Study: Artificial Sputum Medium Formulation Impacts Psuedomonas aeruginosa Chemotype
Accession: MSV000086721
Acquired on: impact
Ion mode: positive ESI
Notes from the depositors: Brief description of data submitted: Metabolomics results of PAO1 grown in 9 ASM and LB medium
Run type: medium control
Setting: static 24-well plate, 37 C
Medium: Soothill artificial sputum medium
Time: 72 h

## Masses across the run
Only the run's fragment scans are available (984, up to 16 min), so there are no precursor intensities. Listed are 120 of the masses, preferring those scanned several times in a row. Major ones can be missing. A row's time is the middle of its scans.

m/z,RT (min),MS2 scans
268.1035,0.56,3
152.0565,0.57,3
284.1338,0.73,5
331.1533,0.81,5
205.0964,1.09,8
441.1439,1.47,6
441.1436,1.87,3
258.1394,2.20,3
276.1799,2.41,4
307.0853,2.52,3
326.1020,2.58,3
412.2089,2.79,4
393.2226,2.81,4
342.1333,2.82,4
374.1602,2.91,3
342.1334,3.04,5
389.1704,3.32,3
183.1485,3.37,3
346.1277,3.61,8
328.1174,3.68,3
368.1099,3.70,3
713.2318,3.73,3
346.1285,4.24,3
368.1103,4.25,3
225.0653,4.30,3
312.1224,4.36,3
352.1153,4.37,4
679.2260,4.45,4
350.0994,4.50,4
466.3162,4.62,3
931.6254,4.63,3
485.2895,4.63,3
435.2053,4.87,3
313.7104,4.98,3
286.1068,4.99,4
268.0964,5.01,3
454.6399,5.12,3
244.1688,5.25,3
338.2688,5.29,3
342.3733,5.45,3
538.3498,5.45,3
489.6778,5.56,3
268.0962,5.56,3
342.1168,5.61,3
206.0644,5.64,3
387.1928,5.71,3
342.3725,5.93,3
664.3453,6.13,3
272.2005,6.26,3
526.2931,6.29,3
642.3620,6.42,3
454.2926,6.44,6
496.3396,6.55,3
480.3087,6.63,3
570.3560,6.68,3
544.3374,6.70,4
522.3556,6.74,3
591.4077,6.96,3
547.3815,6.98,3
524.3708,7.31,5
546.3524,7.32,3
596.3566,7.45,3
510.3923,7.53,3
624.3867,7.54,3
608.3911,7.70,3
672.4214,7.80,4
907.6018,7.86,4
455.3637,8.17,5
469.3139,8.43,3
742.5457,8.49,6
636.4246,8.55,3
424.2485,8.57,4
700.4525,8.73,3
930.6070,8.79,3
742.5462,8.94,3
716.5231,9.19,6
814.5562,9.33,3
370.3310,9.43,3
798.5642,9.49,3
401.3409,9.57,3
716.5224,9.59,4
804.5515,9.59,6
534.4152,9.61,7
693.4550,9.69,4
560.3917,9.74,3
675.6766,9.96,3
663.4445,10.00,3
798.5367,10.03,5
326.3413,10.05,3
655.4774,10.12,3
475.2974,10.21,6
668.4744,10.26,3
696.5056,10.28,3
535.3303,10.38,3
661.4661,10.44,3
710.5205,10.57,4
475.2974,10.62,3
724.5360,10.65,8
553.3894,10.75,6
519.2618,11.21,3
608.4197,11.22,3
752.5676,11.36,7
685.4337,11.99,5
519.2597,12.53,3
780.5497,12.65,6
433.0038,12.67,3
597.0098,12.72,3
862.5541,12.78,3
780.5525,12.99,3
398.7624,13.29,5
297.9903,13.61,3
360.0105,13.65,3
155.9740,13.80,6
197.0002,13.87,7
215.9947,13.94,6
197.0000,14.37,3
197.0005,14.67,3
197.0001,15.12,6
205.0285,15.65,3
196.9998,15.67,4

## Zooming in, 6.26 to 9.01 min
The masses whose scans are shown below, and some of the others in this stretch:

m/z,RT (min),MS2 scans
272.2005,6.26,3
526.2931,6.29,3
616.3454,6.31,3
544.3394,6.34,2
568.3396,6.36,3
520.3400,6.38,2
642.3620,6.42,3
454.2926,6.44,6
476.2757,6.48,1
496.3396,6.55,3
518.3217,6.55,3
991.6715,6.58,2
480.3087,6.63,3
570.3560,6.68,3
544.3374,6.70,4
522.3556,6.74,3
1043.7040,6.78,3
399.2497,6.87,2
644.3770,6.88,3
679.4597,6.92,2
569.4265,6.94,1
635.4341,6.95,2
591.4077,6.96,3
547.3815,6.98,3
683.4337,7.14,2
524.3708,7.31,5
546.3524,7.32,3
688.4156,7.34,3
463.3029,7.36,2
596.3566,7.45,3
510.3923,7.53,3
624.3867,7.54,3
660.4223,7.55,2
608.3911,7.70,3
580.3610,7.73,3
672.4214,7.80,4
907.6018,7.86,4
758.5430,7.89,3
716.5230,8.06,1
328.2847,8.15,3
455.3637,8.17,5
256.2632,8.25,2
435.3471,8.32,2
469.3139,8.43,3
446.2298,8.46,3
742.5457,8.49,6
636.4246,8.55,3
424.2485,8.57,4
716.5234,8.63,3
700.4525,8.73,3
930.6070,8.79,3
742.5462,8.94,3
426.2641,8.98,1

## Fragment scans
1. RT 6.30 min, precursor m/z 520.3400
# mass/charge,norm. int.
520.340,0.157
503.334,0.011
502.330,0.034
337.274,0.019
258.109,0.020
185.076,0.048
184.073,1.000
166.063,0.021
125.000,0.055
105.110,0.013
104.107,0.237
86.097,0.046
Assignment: Lipid: LPC 18:2 (C26H50NO7P, [M+H]+).
Fragment ions: 520.340: C26H51NO7P+ (precursor); 125.000: C2H6O4P+; 104.107: C5H14NO+; 86.097: C5H12N+

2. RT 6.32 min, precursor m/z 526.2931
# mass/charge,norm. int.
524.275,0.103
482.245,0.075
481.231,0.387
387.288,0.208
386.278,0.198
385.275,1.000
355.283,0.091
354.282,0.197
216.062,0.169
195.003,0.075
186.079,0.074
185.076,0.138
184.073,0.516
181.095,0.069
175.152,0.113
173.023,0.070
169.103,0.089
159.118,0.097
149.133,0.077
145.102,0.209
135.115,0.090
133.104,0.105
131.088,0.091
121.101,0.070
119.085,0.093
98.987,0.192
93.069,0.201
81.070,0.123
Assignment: The ion is C27H45NO7P+. (p = 0.98). Likely class: Glycerophospholipids.
Fragment ions: 387.288: C25H39O3+; 385.275: C25H37O3+; 216.062: C5H15NO6P+; 149.133: C11H17+; 145.102: C11H13+; 121.101: C9H13+; 119.085: C9H11+; 93.069: C7H9+; 81.070: C6H9+

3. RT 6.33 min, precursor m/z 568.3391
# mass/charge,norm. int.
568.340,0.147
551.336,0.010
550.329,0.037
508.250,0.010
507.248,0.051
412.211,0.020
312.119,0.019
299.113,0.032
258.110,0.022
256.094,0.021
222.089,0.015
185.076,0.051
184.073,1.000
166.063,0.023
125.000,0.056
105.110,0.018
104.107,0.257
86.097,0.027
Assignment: Level 3: LPC 22:6 | C30H50NO7P | [M+H]+. Double-bond position and branching are not determined.
Fragment ions: 568.340: C30H51NO7P+ (precursor); 125.000: C2H6O4P+; 104.107: C5H14NO+

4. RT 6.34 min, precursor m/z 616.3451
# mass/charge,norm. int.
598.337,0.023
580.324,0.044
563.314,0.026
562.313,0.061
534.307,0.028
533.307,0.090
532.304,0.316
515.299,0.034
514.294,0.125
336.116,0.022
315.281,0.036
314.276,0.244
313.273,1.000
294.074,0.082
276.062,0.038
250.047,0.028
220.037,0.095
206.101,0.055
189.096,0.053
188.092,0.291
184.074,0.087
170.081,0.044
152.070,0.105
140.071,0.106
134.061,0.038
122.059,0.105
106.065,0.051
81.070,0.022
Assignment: Likely formula C27H54NO12P ([M+H]+, ion C27H55NO12P+). (p = 0.90). Likely class: Glycerophospholipids.
Fragment ions: 580.324: C27H51NO10P+; 562.313: C27H49NO9P+; 532.304: C26H47NO8P+; 514.294: C26H45NO7P+; 313.273: C19H37O3+; 220.037: C7H11NO5P+; 206.101: C8H16NO5+; 188.092: C8H14NO4+; 170.081: C8H12NO3+; 152.070: C8H10NO2+; 140.071: C7H10NO2+; 122.059: C7H8NO+; 106.065: C7H8N+
Structure candidates for C27H54NO12P [M+H]+, most likely first: 0.23 CCCCCCCCCCCCCCCC(=O)OCC(O)COP(=O)(O)OCCNCC1(O)OCC(O)C(O)C1O; 0.09 CCCCCCCCCCCCCCCC(=O)OC(CO)COP(=O)(O)OCCNCC1(O)OCC(O)C(O)C1O; 0.68 something else

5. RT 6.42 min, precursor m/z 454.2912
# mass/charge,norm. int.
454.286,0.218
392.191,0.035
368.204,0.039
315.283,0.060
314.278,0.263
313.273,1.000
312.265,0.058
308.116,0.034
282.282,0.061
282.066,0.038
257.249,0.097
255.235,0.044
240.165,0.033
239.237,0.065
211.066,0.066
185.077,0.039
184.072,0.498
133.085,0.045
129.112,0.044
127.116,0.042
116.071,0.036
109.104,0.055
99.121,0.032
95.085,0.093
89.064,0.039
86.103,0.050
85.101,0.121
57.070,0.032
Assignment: The ion is C21H45NO7P+. (p = 0.98). Likely class: Glycerophospholipids.
Fragment ions: 313.273: C19H37O3+; 239.237: C16H31O+; 133.085: C6H13O3+; 95.085: C7H11+; 85.101: C6H13+

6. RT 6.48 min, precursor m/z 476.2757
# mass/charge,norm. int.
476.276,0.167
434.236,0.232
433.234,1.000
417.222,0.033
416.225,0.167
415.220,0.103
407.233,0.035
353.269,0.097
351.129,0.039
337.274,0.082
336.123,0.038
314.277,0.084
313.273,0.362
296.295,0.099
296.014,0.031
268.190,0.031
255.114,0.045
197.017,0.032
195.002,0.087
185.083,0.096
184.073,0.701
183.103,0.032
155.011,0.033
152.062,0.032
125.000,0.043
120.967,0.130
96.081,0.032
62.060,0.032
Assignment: Tentatively the lipid LPE 16:0 (C21H44NO7P, [M+Na]+). (p = 0.65).
Fragment ions: 476.276: C21H44NNaO7P+ (precursor); 433.234: C19H39NaO7P+; 415.220: C19H37NaO6P+; 313.273: C19H37O3+; 296.295: C19H38NO+; 195.002: C3H9NaO6P+

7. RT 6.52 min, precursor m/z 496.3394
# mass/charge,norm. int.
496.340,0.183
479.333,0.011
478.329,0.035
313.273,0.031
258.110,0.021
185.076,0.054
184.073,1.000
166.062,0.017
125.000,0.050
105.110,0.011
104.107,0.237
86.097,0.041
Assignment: Lipid: LPC 16:0 (C24H50NO7P, [M+H]+).
Fragment ions: 496.340: C24H51NO7P+ (precursor); 125.000: C2H6O4P+; 104.107: C5H14NO+; 86.097: C5H12N+

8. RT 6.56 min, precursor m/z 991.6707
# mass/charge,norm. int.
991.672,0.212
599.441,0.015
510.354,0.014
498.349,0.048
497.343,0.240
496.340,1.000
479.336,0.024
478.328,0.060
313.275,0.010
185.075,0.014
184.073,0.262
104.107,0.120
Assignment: Appears at about the same time as scan 7, and together they fit one molecule, C24H50NO7P, as [M+H]+ there and [2M+H]+ here. That would make the ion C48H101N2O14P2+.
Fragment ions: 991.672: C48H101N2O14P2+ (precursor); 478.328: C24H49NO6P+; 104.107: C5H14NO+

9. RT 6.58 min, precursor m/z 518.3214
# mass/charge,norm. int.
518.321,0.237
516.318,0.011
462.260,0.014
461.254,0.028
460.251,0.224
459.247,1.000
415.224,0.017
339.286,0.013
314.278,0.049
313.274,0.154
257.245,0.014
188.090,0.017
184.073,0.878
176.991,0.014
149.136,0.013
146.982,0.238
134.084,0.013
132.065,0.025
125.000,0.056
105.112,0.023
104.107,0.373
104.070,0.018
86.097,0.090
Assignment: Elutes with scan 7, and the two masses fit one molecule, C24H50NO7P, as [M+H]+ there and [M+Na]+ here. Level 3: C24H50NO7P | [M+Na]+ | LPC 16:0 or isomer. Compound class: lysophosphatidylcholine.
Fragment ions: 459.247: C21H41NaO7P+; 415.224: C19H37NaO6P+; 313.274: C19H37O3+; 176.991: C3H7NaO5P+; 146.982: C2H5NaO4P+; 104.107: C5H14NO+; 86.097: C5H12N+

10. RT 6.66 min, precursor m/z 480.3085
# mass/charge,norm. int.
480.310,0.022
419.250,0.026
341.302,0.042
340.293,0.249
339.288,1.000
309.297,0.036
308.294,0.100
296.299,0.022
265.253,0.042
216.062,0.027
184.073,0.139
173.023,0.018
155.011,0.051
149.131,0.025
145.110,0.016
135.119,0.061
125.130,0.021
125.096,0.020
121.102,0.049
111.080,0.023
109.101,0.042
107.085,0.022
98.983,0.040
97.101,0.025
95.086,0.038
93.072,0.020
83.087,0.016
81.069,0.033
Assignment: The ion is C23H47NO7P+. (p = 1.00).
Fragment ions: 480.310: C23H47NO7P+ (precursor); 339.288: C21H39O3+; 308.294: C20H38NO+; 265.253: C18H33O+; 155.011: C3H8O5P+; 109.101: C8H13+

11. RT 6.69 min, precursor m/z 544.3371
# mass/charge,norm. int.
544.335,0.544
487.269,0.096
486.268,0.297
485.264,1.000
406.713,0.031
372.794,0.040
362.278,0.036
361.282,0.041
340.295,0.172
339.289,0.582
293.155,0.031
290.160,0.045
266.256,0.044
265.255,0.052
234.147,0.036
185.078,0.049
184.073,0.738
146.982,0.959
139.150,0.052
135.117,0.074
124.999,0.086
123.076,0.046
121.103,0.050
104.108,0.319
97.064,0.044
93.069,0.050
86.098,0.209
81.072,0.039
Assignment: Likely formula C26H52NO7P ([M+Na]+, ion C26H52NNaO7P+). (p = 0.91). Likely class: Glycerophospholipids.
Fragment ions: 544.335: C26H52NNaO7P+ (precursor); 485.264: C23H43NaO7P+; 146.982: C2H5NaO4P+; 135.117: C10H15+; 104.108: C5H14NO+; 97.064: C6H9O+; 93.069: C7H9+

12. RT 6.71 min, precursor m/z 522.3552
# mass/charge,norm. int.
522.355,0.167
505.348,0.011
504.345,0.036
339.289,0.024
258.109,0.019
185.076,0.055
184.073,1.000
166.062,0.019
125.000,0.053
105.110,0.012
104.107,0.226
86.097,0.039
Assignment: Comes out with scan 11, and together they fit one molecule, C26H52NO7P, as [M+Na]+ there and [M+H]+ here. lysophosphatidylcholine; LPC 18:1; C26H52NO7P; [M+H]+. Double-bond position and branching are not determined.
Fragment ions: 522.355: C26H53NO7P+ (precursor); 125.000: C2H6O4P+; 104.107: C5H14NO+

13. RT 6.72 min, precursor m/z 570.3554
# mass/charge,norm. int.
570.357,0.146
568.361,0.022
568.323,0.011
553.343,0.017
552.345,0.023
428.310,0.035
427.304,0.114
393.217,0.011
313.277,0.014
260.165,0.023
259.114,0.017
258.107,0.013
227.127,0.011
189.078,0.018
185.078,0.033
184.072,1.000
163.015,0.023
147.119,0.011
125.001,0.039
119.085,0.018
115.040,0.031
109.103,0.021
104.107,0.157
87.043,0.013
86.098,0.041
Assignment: Level 3: LPC 22:5 | C30H52NO7P | [M+H]+.
Fragment ions: 570.357: C30H53NO7P+ (precursor); 104.107: C5H14NO+

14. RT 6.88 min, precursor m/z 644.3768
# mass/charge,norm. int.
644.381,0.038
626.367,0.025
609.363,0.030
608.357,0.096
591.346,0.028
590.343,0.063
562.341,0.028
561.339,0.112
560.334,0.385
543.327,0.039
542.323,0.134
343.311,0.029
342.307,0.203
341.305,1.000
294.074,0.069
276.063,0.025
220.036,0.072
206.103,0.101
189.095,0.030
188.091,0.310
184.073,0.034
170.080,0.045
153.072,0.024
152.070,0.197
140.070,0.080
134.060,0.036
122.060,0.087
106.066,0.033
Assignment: Likely formula C29H58NO12P ([M+H]+, ion C29H59NO12P+). (p = 0.95).
Fragment ions: 644.381: C29H59NO12P+ (precursor); 608.357: C29H55NO10P+; 560.334: C28H51NO8P+; 542.323: C28H49NO7P+; 341.305: C21H41O3+; 294.074: C10H17NO7P+; 220.036: C7H11NO5P+; 206.103: C8H16NO5+; 188.091: C8H14NO4+; 152.070: C8H10NO2+; 140.070: C7H10NO2+; 122.060: C7H8NO+
Structure candidates for C29H58NO12P [M+H]+, most likely first: 0.32 CCCCCCCCCCCCCCCCCC(=O)OCC(O)COP(=O)(O)OCCNCC1(O)OCC(O)C(O)C1O; 0.17 CCCCCCCCCCCCCCCCCC(=O)OC(CO)COP(=O)(O)OCCNCC1(O)OCC(O)C(O)C1O; 0.51 something else

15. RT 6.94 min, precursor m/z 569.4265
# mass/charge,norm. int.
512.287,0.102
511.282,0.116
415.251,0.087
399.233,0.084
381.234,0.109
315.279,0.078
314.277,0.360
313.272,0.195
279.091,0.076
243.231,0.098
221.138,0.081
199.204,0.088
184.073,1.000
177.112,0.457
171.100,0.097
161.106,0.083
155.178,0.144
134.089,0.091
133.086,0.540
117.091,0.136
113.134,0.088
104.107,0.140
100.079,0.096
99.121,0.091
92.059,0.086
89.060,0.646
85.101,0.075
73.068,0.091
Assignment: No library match. Formula: undetermined. Fragments with one fitting formula: 133.086 C6H13O3+, 104.107 C5H14NO+, 89.060 C4H9O2+, 85.101 C6H13+.

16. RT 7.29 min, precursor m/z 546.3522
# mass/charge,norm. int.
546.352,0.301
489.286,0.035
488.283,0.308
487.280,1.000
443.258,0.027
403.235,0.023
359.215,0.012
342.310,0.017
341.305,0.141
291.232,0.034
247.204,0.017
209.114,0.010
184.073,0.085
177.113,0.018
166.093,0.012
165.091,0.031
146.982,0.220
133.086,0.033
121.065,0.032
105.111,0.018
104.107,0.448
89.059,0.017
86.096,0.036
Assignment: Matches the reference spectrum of LPC 18:0: C26H54NO7P, ion [M+Na]+. Compound class: lysophosphatidylcholine.
Fragment ions: 546.352: C26H54NNaO7P+ (precursor); 487.280: C23H45NaO7P+; 341.305: C21H41O3+; 146.982: C2H5NaO4P+; 104.107: C5H14NO+; 86.096: C5H12N+

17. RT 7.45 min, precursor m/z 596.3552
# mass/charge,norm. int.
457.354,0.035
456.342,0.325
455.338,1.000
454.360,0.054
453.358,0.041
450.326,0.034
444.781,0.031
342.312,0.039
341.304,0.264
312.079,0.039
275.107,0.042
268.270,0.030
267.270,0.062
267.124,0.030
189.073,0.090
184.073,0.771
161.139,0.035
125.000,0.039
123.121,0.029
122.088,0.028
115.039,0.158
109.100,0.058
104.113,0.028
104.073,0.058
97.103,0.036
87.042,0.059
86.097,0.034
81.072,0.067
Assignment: The ion is C28H55NO10P+. (p = 0.98). Likely class: Glycerophospholipids.
Fragment ions: 455.338: C26H47O6+; 453.358: C27H49O5+; 341.304: C21H41O3+; 275.107: C19H15O2+; 115.039: C5H7O3+

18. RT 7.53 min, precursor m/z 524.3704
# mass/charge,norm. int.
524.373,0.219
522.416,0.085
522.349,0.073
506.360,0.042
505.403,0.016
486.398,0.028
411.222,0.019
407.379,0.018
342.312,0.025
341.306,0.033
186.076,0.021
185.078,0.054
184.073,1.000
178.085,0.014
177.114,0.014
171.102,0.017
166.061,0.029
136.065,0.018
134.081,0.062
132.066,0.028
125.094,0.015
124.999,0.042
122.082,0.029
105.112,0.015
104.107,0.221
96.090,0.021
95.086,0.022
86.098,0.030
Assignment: This mass peaks at the same time as that of scan 16, and together they fit one molecule, C26H54NO7P, as [M+Na]+ there and [M+H]+ here. Level 3: LPC 18:0 | C26H54NO7P | [M+H]+. The spectrum gives chain length, not branching or attachment site.
Fragment ions: 524.373: C26H55NO7P+ (precursor); 506.360: C26H53NO6P+; 134.081: C5H12NO3+; 124.999: C2H6O4P+; 104.107: C5H14NO+

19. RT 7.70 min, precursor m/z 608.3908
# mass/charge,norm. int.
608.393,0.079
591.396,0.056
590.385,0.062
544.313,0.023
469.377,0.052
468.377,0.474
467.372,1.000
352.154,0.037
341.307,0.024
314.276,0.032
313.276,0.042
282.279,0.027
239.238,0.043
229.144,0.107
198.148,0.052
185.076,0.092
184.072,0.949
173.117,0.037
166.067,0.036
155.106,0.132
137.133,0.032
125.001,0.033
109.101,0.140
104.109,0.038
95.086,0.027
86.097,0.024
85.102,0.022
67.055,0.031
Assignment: The ion is C30H59NO9P+. (p = 1.00). Likely class: Glycerophospholipids.
Fragment ions: 608.393: C30H59NO9P+ (precursor); 590.385: C30H57NO8P+; 467.372: C28H51O5+; 239.238: C16H31O+; 229.144: C12H21O4+; 198.148: C11H20NO2+; 155.106: C9H15O2+; 109.101: C8H13+

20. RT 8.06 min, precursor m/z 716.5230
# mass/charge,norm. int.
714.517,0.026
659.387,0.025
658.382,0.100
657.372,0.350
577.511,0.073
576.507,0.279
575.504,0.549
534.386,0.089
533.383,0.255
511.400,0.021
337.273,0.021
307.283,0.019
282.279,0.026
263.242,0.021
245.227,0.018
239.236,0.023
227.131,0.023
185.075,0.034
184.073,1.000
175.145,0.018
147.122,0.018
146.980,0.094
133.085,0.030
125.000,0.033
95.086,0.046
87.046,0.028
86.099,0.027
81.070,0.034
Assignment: The ion is C39H75NO8P+. (p = 0.98).
Fragment ions: 575.504: C37H67O4+; 95.086: C7H11+

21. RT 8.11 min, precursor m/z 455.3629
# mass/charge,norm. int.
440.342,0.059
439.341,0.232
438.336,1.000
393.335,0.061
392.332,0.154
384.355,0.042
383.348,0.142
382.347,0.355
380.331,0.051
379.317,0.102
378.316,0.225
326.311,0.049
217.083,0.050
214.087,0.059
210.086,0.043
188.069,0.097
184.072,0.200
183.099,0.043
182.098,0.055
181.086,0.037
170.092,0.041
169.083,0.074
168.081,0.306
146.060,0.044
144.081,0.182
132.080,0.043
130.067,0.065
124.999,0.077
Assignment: Likely formula C29H46N2O2 ([M+H]+, ion C29H47N2O2+). (p = 0.94).
Fragment ions: 438.336: C29H44NO2+; 392.332: C28H42N+; 382.347: C27H44N+; 380.331: C27H42N+; 378.316: C27H40N+; 214.087: C13H12NO2+; 168.081: C12H10N+; 146.060: C9H8NO+; 144.081: C10H10N+; 132.080: C9H10N+
Structure candidates for C29H46N2O2 [M+H]+, most likely first: 0.20 CCCCCCCCCCCCCCCCCC1NC(C(=O)O)Cc2c1[nH]c1ccccc21 (in silico); 0.80 something else

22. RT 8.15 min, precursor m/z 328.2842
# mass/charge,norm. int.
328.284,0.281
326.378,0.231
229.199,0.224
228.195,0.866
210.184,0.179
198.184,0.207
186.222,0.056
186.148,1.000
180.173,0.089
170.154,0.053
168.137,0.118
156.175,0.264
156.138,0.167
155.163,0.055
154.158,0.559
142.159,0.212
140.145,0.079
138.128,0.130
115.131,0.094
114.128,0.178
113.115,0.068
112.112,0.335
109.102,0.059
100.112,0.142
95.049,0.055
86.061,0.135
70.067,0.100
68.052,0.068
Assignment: The ion is C19H38NO3+. (p = 0.91).
Fragment ions: 328.284: C19H38NO3+ (precursor); 228.195: C13H26NO2+; 210.184: C13H24NO+; 186.222: C12H28N+; 186.148: C10H20NO2+; 170.154: C10H20NO+; 156.175: C10H22N+; 156.138: C9H18NO+; 154.158: C10H20N+; 142.159: C9H20N+; 138.128: C9H16N+; 114.128: C7H16N+; 112.112: C7H14N+; 109.102: C8H13+; 100.112: C6H14N+; 95.049: C6H7O+; 86.061: C4H8NO+

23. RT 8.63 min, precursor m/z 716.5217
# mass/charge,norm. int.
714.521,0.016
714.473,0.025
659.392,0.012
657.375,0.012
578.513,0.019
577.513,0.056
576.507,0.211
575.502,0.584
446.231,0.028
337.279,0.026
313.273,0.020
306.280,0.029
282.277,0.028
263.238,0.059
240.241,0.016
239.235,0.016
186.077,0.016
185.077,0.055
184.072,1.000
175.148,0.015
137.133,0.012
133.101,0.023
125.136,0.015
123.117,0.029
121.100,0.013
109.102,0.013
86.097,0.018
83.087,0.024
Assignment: The ion is C39H75NO8P+. (p = 1.00). Likely class: Glycerophospholipids.
Fragment ions: 575.502: C37H67O4+; 263.238: C18H31O+

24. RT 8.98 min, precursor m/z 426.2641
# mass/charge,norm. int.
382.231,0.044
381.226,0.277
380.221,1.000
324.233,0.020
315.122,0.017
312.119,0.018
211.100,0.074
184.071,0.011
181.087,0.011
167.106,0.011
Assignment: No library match. Candidate ion formulas, none certain: C26H36NO4+, score 0.58. If right, neutral C26H35NO4, [M+H]+. Neutral losses: C2H6O to 380.221.

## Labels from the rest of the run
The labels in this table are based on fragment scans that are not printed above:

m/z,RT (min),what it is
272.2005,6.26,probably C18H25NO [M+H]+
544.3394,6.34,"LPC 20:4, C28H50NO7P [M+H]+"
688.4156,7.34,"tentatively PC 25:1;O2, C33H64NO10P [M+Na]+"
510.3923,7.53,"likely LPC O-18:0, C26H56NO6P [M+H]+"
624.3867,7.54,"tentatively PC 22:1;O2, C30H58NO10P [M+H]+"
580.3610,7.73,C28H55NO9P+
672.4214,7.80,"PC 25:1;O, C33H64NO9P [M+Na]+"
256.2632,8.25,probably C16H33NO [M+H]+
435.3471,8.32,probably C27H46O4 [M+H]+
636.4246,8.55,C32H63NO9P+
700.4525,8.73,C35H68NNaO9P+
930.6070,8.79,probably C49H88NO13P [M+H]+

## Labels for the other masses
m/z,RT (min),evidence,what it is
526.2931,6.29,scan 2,C27H45NO7P+
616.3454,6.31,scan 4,probably C27H54NO12P [M+H]+
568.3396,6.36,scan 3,"LPC 22:6, C30H50NO7P [M+H]+"
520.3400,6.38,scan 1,"LPC 18:2, C26H50NO7P [M+H]+"
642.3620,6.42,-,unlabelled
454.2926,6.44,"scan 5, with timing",probably [M+H]+ of the molecule that gives 476.2757 (tentatively LPE 16:0)
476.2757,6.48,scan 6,"tentatively LPE 16:0, C21H44NO7P [M+Na]+"
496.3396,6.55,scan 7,"LPC 16:0, C24H50NO7P [M+H]+"
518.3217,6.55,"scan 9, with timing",probably [M+Na]+ of the molecule that gives 496.3396 (LPC 16:0)
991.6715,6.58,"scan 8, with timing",probably [2M+H]+ of the molecule that gives 496.3396 (LPC 16:0)
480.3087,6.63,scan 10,C23H47NO7P+
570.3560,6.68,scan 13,"LPC 22:5, C30H52NO7P [M+H]+"
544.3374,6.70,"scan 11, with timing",probably [M+Na]+ of the molecule that gives 522.3556 (LPC 18:1)
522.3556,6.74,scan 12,"LPC 18:1, C26H52NO7P [M+H]+"
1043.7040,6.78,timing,probably [2M+H]+ of the molecule that gives 522.3556 (LPC 18:1)
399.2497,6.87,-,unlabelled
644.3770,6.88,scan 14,probably C29H58NO12P [M+H]+
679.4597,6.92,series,"likely an ethoxylated polymer, in a series 44.026 Da apart in neutral mass"
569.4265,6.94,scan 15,unlabelled
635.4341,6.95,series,"likely an ethoxylated polymer, in a series 44.026 Da apart in neutral mass"
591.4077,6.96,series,"likely an ethoxylated polymer, in a series 44.026 Da apart in neutral mass"
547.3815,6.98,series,"likely an ethoxylated polymer, in a series 44.026 Da apart in neutral mass"
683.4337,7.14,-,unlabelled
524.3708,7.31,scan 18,"LPC 18:0, C26H54NO7P [M+H]+"
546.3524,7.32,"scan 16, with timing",probably [M+Na]+ of the molecule that gives 524.3708 (LPC 18:0)
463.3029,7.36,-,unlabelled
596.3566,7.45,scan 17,C28H55NO10P+
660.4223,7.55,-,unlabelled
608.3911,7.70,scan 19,C30H59NO9P+
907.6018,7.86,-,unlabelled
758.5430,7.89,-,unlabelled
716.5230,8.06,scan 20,C39H75NO8P+
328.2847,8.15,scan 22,C19H38NO3+
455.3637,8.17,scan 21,probably C29H46N2O2 [M+H]+
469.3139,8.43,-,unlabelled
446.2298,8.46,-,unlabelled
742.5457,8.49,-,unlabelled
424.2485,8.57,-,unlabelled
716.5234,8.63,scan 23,C39H75NO8P+
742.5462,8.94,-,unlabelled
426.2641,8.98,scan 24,unlabelled

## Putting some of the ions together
- At 6.48 min, 2 masses probably come from one molecule, tentatively LPE 16:0 (C21H44NO7P): 476.2757 [M+Na]+ and 454.2926 [M+H]+.
- At 6.55 min, 3 masses probably come from one molecule, LPC 16:0 (C24H50NO7P): 496.3396 [M+H]+, 518.3217 [M+Na]+ and 991.6715 [2M+H]+.
- At 6.74 min, 3 masses probably come from one molecule, LPC 18:1 (C26H52NO7P): 522.3556 [M+H]+, 544.3374 [M+Na]+ and 1043.7040 [2M+H]+.
- At 7.31 min, 2 masses probably come from one molecule, LPC 18:0 (C26H54NO7P): 524.3708 [M+H]+ and 546.3524 [M+Na]+.